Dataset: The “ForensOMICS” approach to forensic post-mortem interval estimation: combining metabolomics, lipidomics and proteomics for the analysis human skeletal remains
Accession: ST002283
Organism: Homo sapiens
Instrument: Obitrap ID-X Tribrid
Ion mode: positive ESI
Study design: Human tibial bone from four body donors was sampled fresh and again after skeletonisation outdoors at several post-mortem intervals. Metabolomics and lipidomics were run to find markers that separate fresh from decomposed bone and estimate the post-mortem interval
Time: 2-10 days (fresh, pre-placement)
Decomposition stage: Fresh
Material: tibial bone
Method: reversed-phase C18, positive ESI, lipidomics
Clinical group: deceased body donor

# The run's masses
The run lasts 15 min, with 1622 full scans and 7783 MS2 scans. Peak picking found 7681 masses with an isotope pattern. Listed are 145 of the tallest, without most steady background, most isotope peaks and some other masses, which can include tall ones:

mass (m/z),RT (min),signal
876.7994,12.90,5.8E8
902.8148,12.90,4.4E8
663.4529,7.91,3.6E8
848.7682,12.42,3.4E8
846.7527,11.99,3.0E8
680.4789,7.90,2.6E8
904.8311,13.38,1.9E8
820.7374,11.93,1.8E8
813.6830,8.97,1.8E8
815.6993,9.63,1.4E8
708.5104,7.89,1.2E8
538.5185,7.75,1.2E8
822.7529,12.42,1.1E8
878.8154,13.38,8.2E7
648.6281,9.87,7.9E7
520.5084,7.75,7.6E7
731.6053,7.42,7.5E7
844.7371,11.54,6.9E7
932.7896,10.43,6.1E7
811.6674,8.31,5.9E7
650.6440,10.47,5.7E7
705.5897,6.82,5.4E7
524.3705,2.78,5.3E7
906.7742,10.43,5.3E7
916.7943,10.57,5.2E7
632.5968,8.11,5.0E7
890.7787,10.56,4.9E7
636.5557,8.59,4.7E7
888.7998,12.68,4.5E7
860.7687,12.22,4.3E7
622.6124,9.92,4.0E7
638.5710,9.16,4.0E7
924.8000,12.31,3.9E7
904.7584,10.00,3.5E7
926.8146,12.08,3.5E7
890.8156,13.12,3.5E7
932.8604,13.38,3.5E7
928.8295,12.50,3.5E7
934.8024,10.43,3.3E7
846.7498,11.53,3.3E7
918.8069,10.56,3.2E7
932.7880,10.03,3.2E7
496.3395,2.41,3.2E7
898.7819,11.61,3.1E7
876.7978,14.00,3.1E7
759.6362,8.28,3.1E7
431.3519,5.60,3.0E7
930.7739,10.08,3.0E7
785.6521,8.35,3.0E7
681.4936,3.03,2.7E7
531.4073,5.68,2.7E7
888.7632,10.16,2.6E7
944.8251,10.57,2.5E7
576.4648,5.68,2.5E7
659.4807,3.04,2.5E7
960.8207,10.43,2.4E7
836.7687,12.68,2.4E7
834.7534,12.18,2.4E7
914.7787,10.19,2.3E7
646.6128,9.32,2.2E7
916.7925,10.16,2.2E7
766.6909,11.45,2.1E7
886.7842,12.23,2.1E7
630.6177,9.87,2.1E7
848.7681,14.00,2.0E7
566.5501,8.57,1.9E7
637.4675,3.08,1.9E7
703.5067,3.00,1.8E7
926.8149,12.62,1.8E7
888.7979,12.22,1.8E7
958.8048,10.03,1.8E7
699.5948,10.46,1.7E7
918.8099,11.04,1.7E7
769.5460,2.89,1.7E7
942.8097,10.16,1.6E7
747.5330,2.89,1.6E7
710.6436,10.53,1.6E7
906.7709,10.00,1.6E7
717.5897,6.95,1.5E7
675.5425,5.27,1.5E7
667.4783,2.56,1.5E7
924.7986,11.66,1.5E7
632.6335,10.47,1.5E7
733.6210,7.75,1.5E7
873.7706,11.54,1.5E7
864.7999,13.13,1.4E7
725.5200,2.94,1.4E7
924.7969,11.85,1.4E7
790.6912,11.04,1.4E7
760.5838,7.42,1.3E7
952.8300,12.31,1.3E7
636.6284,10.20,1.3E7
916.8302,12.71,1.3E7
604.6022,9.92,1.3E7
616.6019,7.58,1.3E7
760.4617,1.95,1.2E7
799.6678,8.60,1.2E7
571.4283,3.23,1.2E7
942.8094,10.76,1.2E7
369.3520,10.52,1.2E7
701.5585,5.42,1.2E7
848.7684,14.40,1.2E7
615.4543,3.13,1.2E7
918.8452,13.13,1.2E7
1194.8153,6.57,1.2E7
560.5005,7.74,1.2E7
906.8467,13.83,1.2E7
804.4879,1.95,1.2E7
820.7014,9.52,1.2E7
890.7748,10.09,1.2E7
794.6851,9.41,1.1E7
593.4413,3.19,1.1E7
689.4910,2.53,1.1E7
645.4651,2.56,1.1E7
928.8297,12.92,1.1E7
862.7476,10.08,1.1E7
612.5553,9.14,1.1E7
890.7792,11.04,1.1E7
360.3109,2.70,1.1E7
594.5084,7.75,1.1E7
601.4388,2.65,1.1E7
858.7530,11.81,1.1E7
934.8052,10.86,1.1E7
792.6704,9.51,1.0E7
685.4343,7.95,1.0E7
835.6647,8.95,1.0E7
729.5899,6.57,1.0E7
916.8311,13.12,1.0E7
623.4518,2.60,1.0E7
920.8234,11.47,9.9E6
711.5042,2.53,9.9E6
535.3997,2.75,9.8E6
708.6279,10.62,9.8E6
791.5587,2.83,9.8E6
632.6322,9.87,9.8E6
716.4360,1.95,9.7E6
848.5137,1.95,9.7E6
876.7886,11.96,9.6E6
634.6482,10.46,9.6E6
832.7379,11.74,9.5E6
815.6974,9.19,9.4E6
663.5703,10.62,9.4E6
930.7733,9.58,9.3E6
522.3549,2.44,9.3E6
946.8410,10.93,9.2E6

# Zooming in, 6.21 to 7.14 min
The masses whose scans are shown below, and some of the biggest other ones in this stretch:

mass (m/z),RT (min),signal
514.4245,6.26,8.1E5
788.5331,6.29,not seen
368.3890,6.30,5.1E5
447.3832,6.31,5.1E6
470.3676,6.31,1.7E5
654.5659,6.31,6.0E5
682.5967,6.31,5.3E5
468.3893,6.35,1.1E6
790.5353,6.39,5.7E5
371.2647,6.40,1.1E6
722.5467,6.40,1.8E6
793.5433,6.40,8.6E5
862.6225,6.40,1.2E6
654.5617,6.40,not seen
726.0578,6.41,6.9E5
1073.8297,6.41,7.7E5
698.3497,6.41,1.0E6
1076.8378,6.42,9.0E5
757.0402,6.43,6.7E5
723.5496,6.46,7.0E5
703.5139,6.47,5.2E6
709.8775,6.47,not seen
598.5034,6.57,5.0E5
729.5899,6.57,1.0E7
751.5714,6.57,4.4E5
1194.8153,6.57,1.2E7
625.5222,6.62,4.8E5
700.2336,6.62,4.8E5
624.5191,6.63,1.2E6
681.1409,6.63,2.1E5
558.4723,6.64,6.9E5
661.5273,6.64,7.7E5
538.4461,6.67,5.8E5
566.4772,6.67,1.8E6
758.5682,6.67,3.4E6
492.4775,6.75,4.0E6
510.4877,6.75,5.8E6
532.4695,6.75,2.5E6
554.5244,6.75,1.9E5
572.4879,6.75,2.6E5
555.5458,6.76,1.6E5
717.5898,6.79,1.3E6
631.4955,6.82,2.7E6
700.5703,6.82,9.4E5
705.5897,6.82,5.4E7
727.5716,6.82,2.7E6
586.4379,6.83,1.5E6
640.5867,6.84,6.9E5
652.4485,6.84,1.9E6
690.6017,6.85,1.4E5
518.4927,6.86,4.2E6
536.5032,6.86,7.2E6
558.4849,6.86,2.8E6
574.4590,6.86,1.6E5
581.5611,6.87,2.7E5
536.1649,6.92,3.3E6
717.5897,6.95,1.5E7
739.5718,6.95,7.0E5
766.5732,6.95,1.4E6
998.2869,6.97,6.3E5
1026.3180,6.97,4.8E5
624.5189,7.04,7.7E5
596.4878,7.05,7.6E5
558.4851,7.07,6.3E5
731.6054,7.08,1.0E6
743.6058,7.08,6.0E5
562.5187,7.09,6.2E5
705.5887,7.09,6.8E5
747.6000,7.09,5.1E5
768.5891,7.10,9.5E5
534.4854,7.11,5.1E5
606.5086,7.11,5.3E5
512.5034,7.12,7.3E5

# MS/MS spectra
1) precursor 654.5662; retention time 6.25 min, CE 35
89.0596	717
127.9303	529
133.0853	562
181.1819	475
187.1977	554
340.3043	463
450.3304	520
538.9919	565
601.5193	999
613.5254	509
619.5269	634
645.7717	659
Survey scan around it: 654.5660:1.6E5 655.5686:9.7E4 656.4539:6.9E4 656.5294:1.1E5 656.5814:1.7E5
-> The ion is C39H76NO6+. Class: Glycerolipids. This scan alone may not settle the call.
Peak formulas, by exact mass: m/z 619.5269 C39H71O5+; m/z 601.5193 C39H69O4+

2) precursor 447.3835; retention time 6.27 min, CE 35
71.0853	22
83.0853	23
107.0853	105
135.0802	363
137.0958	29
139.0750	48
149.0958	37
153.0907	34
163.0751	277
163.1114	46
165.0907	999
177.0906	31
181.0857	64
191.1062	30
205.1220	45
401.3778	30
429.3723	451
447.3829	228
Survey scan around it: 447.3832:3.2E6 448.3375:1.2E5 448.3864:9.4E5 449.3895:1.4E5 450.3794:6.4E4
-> [M+H]+ of C29H50O3; a weak lead is Tocopherylquinone, CC1=C(C)C(=O)C(CCC(C)(O)CCCC(C)CCCC(C)CCCC(C)C)=C(C)C1=O or something close to it. Class: Prenol lipids.
Peak formulas, by exact mass: m/z 447.3829 C29H51O3+ precursor; m/z 429.3723 C29H49O2+; m/z 205.1220 C13H17O2+; m/z 181.0857 C10H13O3+; m/z 165.0907 C10H13O2+; m/z 163.1114 C11H15O+; m/z 163.0751 C10H11O2+; m/z 139.0750 C8H11O2+; m/z 135.0802 C9H11O+; m/z 107.0853 C8H11+

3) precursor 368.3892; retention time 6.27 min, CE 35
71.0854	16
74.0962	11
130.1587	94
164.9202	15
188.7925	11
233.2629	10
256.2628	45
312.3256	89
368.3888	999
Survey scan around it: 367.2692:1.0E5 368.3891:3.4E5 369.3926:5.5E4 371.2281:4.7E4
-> Likely formula C24H49NO ([M+H]+, ion C24H50NO+). Class: Fatty Acyls.
Possible structures for C24H49NO [M+H]+ (probability): N,N-dibutylhexadecanamide, CCCCCCCCCCCCCCCC(=O)N(CCCC)CCCC (0.50); not listed (0.50)
Peak formulas, by exact mass: m/z 368.3888 C24H50NO+ precursor; m/z 312.3256 C20H42NO+; m/z 256.2628 C16H34NO+; m/z 130.1587 C8H20N+; m/z 74.0962 C4H12N+; m/z 71.0854 C5H11+

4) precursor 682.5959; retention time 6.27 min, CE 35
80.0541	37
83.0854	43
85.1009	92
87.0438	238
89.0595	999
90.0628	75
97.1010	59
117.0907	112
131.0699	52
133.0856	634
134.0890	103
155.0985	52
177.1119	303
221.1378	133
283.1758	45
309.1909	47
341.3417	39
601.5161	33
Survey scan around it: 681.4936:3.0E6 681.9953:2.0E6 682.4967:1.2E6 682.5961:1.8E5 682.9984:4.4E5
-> Ion formula probably C41H80NO6+. The spectrum may be mixed.
Peak formulas, by exact mass: m/z 131.0699 C6H11O3+; m/z 117.0907 C6H13O2+; m/z 97.1010 C7H13+; m/z 87.0438 C4H7O2+; m/z 85.1009 C6H13+; m/z 83.0854 C6H11+

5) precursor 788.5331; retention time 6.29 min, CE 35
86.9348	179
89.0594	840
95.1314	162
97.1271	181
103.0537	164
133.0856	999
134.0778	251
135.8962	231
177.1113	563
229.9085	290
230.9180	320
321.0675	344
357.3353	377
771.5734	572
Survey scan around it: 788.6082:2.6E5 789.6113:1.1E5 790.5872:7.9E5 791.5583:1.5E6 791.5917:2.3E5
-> By mass alone: 103.0537 C8H7+, 89.0594 C4H9O2+. Often a marker: 89.0594 (polyethylene glycol unit); isomers are possible.

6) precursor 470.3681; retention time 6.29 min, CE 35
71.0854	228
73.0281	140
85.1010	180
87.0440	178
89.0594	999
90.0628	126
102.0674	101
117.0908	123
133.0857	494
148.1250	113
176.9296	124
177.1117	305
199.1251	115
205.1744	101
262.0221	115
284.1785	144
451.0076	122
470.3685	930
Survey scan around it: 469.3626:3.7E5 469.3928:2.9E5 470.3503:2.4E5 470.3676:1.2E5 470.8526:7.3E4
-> Ion formula probably C23H52NO8+. The spectrum may be mixed.
Possible structures for C23H48O8 [M+NH4]+ (probability): CCCCCCCCCOCCOCCOCCOCCOCCOCCOCCO (0.29); not listed (0.71)
Peak formulas, by exact mass: m/z 470.3685 C23H52NO8+ precursor; m/z 177.1117 C8H17O4+; m/z 148.1250 C11H16+•; m/z 117.0908 C6H13O2+; m/z 89.0594 C4H9O2+; m/z 87.0440 C4H7O2+; m/z 85.1010 C6H13+; m/z 73.0281 C3H5O2+; m/z 71.0854 C5H11+

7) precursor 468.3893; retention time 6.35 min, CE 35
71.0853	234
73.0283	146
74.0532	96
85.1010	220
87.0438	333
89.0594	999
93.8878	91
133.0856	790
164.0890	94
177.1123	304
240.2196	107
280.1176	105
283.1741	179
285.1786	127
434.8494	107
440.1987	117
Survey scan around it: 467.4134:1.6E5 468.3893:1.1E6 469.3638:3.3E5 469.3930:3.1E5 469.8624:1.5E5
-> [M+NH4]+ of C24H50O7; a weak lead is Hexaethylene glycol monododecyl ether, CCCCCCCCCCCCOCCOCCOCCOCCOCCOCCO or something close to it. Class: Organooxygen compounds.
Possible structures for C24H50O7 [M+NH4]+ (probability): Hexaethylene glycol monododecyl ether, CCCCCCCCCCCCOCCOCCOCCOCCOCCOCCO (0.27); CCCCCCCCCCC(C)OCCOCCOCCOCCOCCOCCO (in silico) (0.03); not listed (0.70)
Peak formulas, by exact mass: m/z 283.1741 C12H27O7+; m/z 87.0438 C4H7O2+; m/z 85.1010 C6H13+; m/z 73.0283 C3H5O2+; m/z 71.0853 C5H11+

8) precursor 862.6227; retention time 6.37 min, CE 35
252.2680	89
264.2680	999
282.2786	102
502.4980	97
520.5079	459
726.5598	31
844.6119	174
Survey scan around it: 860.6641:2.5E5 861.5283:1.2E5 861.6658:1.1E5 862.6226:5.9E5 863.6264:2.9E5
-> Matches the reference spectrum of Hex2Cer 18:1;O2/16:0: C46H87NO13, ion [M+H]+. Belongs to dihexosylceramide.
Peak formulas, by exact mass: m/z 520.5079 C34H66NO2+; m/z 502.4980 C34H64NO+; m/z 282.2786 C18H36NO+; m/z 264.2680 C18H34N+; m/z 252.2680 C17H34N+

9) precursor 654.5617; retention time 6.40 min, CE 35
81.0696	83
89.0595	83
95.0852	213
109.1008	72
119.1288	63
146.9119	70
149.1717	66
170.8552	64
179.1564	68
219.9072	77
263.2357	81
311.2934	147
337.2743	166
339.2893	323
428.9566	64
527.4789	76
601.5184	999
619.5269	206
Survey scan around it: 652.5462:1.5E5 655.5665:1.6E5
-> Likely formula C39H72O6 ([M+NH4]+, ion C39H76NO6+).
Possible structures for C39H72O6 [M+NH4]+ (probability): CCCCCCC(O)CC=CCCCCCCCC(=O)OCCCOC(=O)CCCCCCCC=CCC(O)CCCCCC (0.08); not listed (0.92)
Peak formulas, by exact mass: m/z 619.5269 C39H71O5+; m/z 601.5184 C39H69O4+; m/z 527.4789 C36H63O2+; m/z 339.2893 C21H39O3+; m/z 337.2743 C24H35N+•; m/z 311.2934 C20H39O2+; m/z 263.2357 C18H31O+; m/z 109.1008 C8H13+; m/z 95.0852 C7H11+; m/z 81.0696 C6H9+

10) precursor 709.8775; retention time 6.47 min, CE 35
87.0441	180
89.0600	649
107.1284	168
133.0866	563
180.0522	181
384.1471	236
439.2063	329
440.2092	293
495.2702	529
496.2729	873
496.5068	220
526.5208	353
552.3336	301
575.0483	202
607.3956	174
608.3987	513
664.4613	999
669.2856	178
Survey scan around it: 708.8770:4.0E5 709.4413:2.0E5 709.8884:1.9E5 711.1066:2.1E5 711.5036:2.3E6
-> By mass alone: 89.0600 C4H9O2+, 87.0441 C4H7O2+. Often a marker: 89.0600 (polyethylene glycol unit); isomers are possible.

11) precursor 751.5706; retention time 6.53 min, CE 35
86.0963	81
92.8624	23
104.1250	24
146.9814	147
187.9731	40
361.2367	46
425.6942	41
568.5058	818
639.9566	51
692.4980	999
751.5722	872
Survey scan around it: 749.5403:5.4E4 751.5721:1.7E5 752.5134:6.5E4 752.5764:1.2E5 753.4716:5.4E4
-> [M+Na]+ of SM 36:2;O2, C41H81N2O6P.
Peak formulas, by exact mass: m/z 751.5722 C41H81N2NaO6P+ precursor; m/z 692.4980 C38H72NNaO6P+; m/z 187.9731 C5H3NO5P+; m/z 146.9814 C2H5NaO4P+; m/z 86.0963 C5H12N+

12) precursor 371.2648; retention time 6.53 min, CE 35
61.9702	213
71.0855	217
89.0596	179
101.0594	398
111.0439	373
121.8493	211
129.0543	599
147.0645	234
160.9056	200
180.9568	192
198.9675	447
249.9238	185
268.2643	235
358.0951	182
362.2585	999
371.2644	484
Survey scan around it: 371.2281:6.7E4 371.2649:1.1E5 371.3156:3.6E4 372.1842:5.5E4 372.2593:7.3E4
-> By mass alone: 129.0543 C6H9O3+, 111.0439 C6H7O2+, 101.0594 C5H9O2+, 89.0596 C4H9O2+, 71.0855 C5H11+. Often a marker: 89.0596 (polyethylene glycol unit); isomers are possible.

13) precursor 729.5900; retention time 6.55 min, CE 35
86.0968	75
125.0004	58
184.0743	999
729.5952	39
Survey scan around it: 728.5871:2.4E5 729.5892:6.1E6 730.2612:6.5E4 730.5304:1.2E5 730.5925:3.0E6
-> Elutes with scan 11, and the two masses fit one molecule, C41H81N2O6P, as [M+Na]+ there and [M+H]+ here. [M+H]+ of SM 36:2;O2, C41H81N2O6P.
Peak formulas, by exact mass: m/z 729.5952 C41H82N2O6P+ precursor; m/z 125.0004 C2H6O4P+; m/z 86.0968 C5H12N+

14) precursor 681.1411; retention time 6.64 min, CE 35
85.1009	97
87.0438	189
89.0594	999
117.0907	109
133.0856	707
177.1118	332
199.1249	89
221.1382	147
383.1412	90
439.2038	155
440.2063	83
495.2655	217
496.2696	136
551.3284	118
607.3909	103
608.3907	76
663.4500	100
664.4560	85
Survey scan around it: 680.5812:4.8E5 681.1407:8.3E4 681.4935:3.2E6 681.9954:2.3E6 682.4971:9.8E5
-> By mass alone: 117.0907 C6H13O2+, 89.0594 C4H9O2+, 87.0438 C4H7O2+, 85.1009 C6H13+. Often a marker: 89.0594 (polyethylene glycol unit); isomers are possible. The spectrum may be mixed.

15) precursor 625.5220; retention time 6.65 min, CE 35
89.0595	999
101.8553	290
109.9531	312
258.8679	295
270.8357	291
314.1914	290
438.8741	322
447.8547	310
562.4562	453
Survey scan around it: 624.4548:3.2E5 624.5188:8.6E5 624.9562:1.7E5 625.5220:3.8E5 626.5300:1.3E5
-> Ion formula probably C37H70NO6+. The selected precursor is its M+1 isotope peak.

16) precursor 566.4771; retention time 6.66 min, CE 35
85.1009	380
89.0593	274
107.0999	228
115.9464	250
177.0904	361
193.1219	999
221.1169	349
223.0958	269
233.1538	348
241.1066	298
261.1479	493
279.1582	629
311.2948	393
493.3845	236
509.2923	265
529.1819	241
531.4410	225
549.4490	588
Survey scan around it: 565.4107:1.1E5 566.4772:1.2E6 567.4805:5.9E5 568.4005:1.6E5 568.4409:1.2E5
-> Ion formula probably C34H64NO5+.
Peak formulas, by exact mass: m/z 549.4490 C34H61O5+; m/z 531.4410 C34H59O4+; m/z 311.2948 C20H39O2+; m/z 279.1582 C16H23O4+; m/z 261.1479 C16H21O3+; m/z 241.1066 C12H17O5+; m/z 233.1538 C15H21O2+; m/z 223.0958 C12H15O4+; m/z 221.1169 C13H17O3+; m/z 193.1219 C12H17O2+; m/z 177.0904 C11H13O2+; m/z 85.1009 C6H13+

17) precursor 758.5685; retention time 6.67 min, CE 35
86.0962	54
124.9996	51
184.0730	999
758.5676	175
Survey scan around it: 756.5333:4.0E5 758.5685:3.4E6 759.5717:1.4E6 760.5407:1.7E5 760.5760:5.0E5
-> [M+H]+ of PC 34:2, C42H80NO8P.
Peak formulas, by exact mass: m/z 758.5676 C42H81NO8P+ precursor; m/z 184.0730 C5H15NO4P+; m/z 124.9996 C2H6O4P+; m/z 86.0962 C5H12N+

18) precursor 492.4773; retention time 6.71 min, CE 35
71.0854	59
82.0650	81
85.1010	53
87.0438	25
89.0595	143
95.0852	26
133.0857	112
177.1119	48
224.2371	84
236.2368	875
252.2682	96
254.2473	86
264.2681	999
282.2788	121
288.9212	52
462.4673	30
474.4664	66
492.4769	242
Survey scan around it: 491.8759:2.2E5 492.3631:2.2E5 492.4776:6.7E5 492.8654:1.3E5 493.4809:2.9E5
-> The ion is C32H62NO2+. Class: Sphingolipids.
Peak formulas, by exact mass: m/z 492.4769 C32H62NO2+ precursor; m/z 474.4664 C32H60NO+; m/z 282.2788 C18H36NO+; m/z 264.2681 C18H34N+; m/z 254.2473 C16H32NO+; m/z 252.2682 C17H34N+; m/z 236.2368 C16H30N+; m/z 224.2371 C15H30N+; m/z 85.1010 C6H13+; m/z 82.0650 C5H8N+; m/z 71.0854 C5H11+

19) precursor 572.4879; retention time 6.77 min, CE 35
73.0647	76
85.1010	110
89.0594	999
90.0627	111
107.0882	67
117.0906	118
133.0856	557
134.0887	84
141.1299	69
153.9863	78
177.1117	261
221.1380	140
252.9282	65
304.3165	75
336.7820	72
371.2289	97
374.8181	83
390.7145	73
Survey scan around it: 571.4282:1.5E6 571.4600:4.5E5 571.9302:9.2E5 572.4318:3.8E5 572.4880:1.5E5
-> Ion formula probably C33H66NO6+. The spectrum may be mixed.
Peak formulas, by exact mass: m/z 117.0906 C6H13O2+; m/z 85.1010 C6H13+; m/z 73.0647 C4H9O+

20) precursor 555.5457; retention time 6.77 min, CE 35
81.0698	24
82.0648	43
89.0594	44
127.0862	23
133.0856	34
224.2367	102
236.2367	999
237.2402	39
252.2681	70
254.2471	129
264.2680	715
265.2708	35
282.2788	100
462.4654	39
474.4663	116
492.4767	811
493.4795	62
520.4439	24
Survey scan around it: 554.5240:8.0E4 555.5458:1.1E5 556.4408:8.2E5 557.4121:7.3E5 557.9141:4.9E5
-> Tentatively the lipid Cer 34:1;O2 (C34H67NO3, [M+NH4]+).
Peak formulas, by exact mass: m/z 492.4767 C32H62NO2+; m/z 474.4663 C32H60NO+; m/z 282.2788 C18H36NO+; m/z 264.2680 C18H34N+; m/z 254.2471 C16H32NO+; m/z 252.2681 C17H34N+; m/z 236.2367 C16H30N+; m/z 224.2367 C15H30N+; m/z 82.0648 C5H8N+

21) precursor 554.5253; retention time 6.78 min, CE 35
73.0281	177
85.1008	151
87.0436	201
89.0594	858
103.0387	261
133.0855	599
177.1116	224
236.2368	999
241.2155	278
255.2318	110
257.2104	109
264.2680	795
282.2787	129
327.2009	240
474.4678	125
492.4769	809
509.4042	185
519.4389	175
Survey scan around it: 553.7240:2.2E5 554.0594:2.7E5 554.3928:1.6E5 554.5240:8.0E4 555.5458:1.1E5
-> By mass alone: 103.0387 C4H7O3+, 89.0594 C4H9O2+, 87.0436 C4H7O2+, 85.1008 C6H13+, 73.0281 C3H5O2+. Often a marker: 89.0594 (polyethylene glycol unit); isomers are possible. The spectrum may be mixed.

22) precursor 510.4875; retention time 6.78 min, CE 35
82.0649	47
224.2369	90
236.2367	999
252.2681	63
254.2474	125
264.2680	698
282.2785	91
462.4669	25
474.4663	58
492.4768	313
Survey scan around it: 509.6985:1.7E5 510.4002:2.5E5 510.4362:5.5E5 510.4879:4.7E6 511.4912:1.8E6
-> Cer 32:1;O2, C32H63NO3, [M+H]+; ceramide by its class-specific fragments.
Peak formulas, by exact mass: m/z 492.4768 C32H62NO2+; m/z 474.4663 C32H60NO+; m/z 282.2785 C18H36NO+; m/z 264.2680 C18H34N+; m/z 254.2474 C16H32NO+; m/z 252.2681 C17H34N+; m/z 236.2367 C16H30N+; m/z 224.2369 C15H30N+; m/z 82.0649 C5H8N+

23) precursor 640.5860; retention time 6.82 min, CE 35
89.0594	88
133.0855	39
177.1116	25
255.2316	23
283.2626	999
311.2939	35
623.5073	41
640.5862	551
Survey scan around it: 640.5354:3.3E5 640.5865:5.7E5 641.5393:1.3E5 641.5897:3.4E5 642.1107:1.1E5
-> Ion formula probably C39H78NO5+.
Peak formulas, by exact mass: m/z 640.5862 C39H78NO5+ precursor; m/z 283.2626 C18H35O2+

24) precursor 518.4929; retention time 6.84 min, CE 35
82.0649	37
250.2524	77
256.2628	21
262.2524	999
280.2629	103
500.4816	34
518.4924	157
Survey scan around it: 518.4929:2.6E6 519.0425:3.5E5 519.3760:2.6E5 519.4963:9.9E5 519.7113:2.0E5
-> The ion is C34H64NO2+.
Peak formulas, by exact mass: m/z 518.4924 C34H64NO2+ precursor; m/z 280.2629 C18H34NO+; m/z 262.2524 C18H32N+; m/z 250.2524 C17H32N+

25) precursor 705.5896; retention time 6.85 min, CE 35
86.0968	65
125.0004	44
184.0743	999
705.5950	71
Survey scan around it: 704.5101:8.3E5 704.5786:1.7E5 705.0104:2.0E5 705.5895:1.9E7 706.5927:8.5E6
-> The ion is C39H82N2O6P+. Class: Sphingolipids.
Peak formulas, by exact mass: m/z 705.5950 C39H82N2O6P+ precursor; m/z 125.0004 C2H6O4P+; m/z 86.0968 C5H12N+

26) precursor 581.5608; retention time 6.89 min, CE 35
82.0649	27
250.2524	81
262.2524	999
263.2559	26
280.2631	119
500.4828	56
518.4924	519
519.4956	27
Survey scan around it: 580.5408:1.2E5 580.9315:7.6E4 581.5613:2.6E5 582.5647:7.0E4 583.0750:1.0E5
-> Likely formula C36H69NO3 ([M+NH4]+, ion C36H73N2O3+).
Peak formulas, by exact mass: m/z 518.4924 C34H64NO2+; m/z 500.4828 C34H62NO+; m/z 280.2631 C18H34NO+; m/z 262.2524 C18H32N+; m/z 250.2524 C17H32N+

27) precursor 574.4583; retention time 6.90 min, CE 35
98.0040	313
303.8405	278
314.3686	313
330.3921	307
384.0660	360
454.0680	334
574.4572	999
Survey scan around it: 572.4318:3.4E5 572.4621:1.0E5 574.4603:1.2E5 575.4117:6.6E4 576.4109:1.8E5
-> The ion is C34H65KNO3+. This ion alone may not settle the call. Some main peaks are unassigned, so the spectrum may be mixed.

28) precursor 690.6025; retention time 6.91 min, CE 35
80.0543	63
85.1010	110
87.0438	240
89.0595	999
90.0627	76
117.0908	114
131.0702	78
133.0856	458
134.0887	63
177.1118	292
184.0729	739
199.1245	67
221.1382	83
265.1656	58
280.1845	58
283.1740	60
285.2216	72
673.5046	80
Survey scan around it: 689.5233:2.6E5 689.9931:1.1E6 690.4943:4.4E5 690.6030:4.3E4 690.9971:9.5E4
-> By mass alone: 131.0702 C6H11O3+, 117.0908 C6H13O2+, 89.0595 C4H9O2+, 87.0438 C4H7O2+, 85.1010 C6H13+. Often a marker: 89.0595 (polyethylene glycol unit); isomers are possible. The spectrum may be mixed.

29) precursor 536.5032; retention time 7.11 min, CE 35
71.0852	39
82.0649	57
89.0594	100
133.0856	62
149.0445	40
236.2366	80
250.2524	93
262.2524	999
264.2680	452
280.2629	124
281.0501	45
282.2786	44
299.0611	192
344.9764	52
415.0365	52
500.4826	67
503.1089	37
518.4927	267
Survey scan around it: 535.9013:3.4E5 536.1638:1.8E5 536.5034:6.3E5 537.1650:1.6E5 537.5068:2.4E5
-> This mass peaks at the same time as that of scan 27, and the two masses fit one molecule, C34H65NO3, as [M+K]+ there and [M+H]+ here. Lipid: Cer 34:2;O2 (C34H65NO3, [M+H]+).
Peak formulas, by exact mass: m/z 518.4927 C34H64NO2+; m/z 500.4826 C34H62NO+; m/z 282.2786 C18H36NO+; m/z 280.2629 C18H34NO+; m/z 264.2680 C18H34N+; m/z 262.2524 C18H32N+; m/z 250.2524 C17H32N+; m/z 236.2366 C16H30N+; m/z 82.0649 C5H8N+

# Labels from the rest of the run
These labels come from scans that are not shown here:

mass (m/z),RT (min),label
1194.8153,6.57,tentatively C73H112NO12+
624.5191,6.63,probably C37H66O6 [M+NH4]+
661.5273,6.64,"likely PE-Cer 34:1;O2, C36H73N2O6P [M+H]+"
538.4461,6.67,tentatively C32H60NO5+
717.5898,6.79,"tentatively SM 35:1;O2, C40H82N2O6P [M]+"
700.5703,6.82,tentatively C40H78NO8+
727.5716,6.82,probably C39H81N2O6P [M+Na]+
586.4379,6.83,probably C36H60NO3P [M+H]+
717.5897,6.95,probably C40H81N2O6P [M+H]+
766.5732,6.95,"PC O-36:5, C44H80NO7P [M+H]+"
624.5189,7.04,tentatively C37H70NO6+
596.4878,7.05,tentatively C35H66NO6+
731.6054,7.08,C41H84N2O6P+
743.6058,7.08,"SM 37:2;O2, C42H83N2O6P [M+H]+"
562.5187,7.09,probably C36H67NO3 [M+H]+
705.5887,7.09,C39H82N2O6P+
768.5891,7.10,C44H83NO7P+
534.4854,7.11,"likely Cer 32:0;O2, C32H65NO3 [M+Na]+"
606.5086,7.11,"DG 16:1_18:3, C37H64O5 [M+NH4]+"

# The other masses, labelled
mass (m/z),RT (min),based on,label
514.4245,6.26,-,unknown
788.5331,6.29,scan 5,unknown
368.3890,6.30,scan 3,probably C24H49NO [M+H]+
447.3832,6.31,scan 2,"tentatively Tocopherylquinone or an isomer, C29H50O3 [M+H]+"
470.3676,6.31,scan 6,tentatively C23H52NO8+ (the spectrum may be mixed)
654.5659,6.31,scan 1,probably C39H76NO6+
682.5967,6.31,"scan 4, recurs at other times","tentatively C41H80NO6+ (the spectrum may be mixed) (perhaps background, or a peak's tail)"
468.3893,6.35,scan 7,"tentatively Hexaethylene glycol monododecyl ether or an isomer, C24H50O7 [M+NH4]+, usually a lab contaminant"
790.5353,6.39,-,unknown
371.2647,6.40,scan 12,unknown
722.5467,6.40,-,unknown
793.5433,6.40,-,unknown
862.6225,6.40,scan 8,"putatively Hex2Cer 18:1;O2/16:0, C46H87NO13 [M+H]+"
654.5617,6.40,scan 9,"probably C39H72O6 [M+NH4]+ (not in the survey scan, so doubtful)"
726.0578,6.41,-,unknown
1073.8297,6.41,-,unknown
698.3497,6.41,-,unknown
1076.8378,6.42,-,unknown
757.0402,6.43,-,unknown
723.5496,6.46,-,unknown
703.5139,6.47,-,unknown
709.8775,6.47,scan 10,unknown
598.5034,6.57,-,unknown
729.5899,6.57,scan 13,"SM 36:2;O2, C41H81N2O6P [M+H]+"
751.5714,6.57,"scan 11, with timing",probably [M+Na]+ of the molecule that gives 729.5899 (SM 36:2;O2)
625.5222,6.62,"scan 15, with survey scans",probably an isotope peak of 624.5191
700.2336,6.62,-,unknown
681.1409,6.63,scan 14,unknown
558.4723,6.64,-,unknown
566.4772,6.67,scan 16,tentatively C34H64NO5+
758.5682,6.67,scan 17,"PC 34:2, C42H80NO8P [M+H]+"
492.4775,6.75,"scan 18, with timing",probably [M+H-H2O]+ of the molecule that gives 510.4877 (Cer 32:1;O2)
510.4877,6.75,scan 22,"Cer 32:1;O2, C32H63NO3 [M+H]+"
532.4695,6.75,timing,probably [M+Na]+ of the molecule that gives 510.4877 (Cer 32:1;O2)
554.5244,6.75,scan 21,unknown
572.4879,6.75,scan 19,tentatively C33H66NO6+ (the spectrum may be mixed)
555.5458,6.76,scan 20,"tentatively Cer 34:1;O2, C34H67NO3 [M+NH4]+"
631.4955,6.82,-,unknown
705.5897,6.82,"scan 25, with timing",probably [M+H]+ of the molecule that gives 727.5716 (C39H81N2O6P)
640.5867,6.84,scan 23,tentatively C39H78NO5+
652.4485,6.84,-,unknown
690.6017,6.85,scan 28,unknown
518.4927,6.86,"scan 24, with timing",probably [M+H-H2O]+ of the molecule that gives 536.5032 (Cer 34:2;O2)
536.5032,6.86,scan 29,"Cer 34:2;O2, C34H65NO3 [M+H]+"
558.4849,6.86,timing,probably [M+Na]+ of the molecule that gives 536.5032 (Cer 34:2;O2)
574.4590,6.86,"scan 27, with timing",probably [M+K]+ of the molecule that gives 536.5032 (Cer 34:2;O2)
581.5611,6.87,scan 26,probably C36H69NO3 [M+NH4]+
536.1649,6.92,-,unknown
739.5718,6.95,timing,probably [M+Na]+ of the molecule that gives 717.5897 (C40H81N2O6P)
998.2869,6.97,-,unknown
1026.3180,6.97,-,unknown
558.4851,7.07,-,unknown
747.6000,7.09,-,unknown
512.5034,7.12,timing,probably [M+H]+ of the molecule that gives 534.4854 (likely Cer 32:0;O2)

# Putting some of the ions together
- At 6.57 min, 2 masses probably come from one molecule, SM 36:2;O2 (C41H81N2O6P): 729.5899 [M+H]+ and 751.5714 [M+Na]+.
- At 6.75 min, 3 masses probably come from one molecule, Cer 32:1;O2 (C32H63NO3): 510.4877 [M+H]+, 532.4695 [M+Na]+ and 492.4775 [M+H-H2O]+.
- At 6.82 min, 2 masses probably come from one molecule, C39H81N2O6P: 727.5716 [M+Na]+ and 705.5897 [M+H]+.
- At 6.86 min, 4 masses probably come from one molecule, Cer 34:2;O2 (C34H65NO3): 536.5032 [M+H]+, 558.4849 [M+Na]+, 574.4590 [M+K]+ and 518.4927 [M+H-H2O]+.
- At 6.95 min, 2 masses probably come from one molecule, C40H81N2O6P: 717.5897 [M+H]+ and 739.5718 [M+Na]+.
- At 7.11 min, 2 masses probably come from one molecule, likely Cer 32:0;O2 (C32H65NO3): 534.4854 [M+Na]+ and 512.5034 [M+H]+.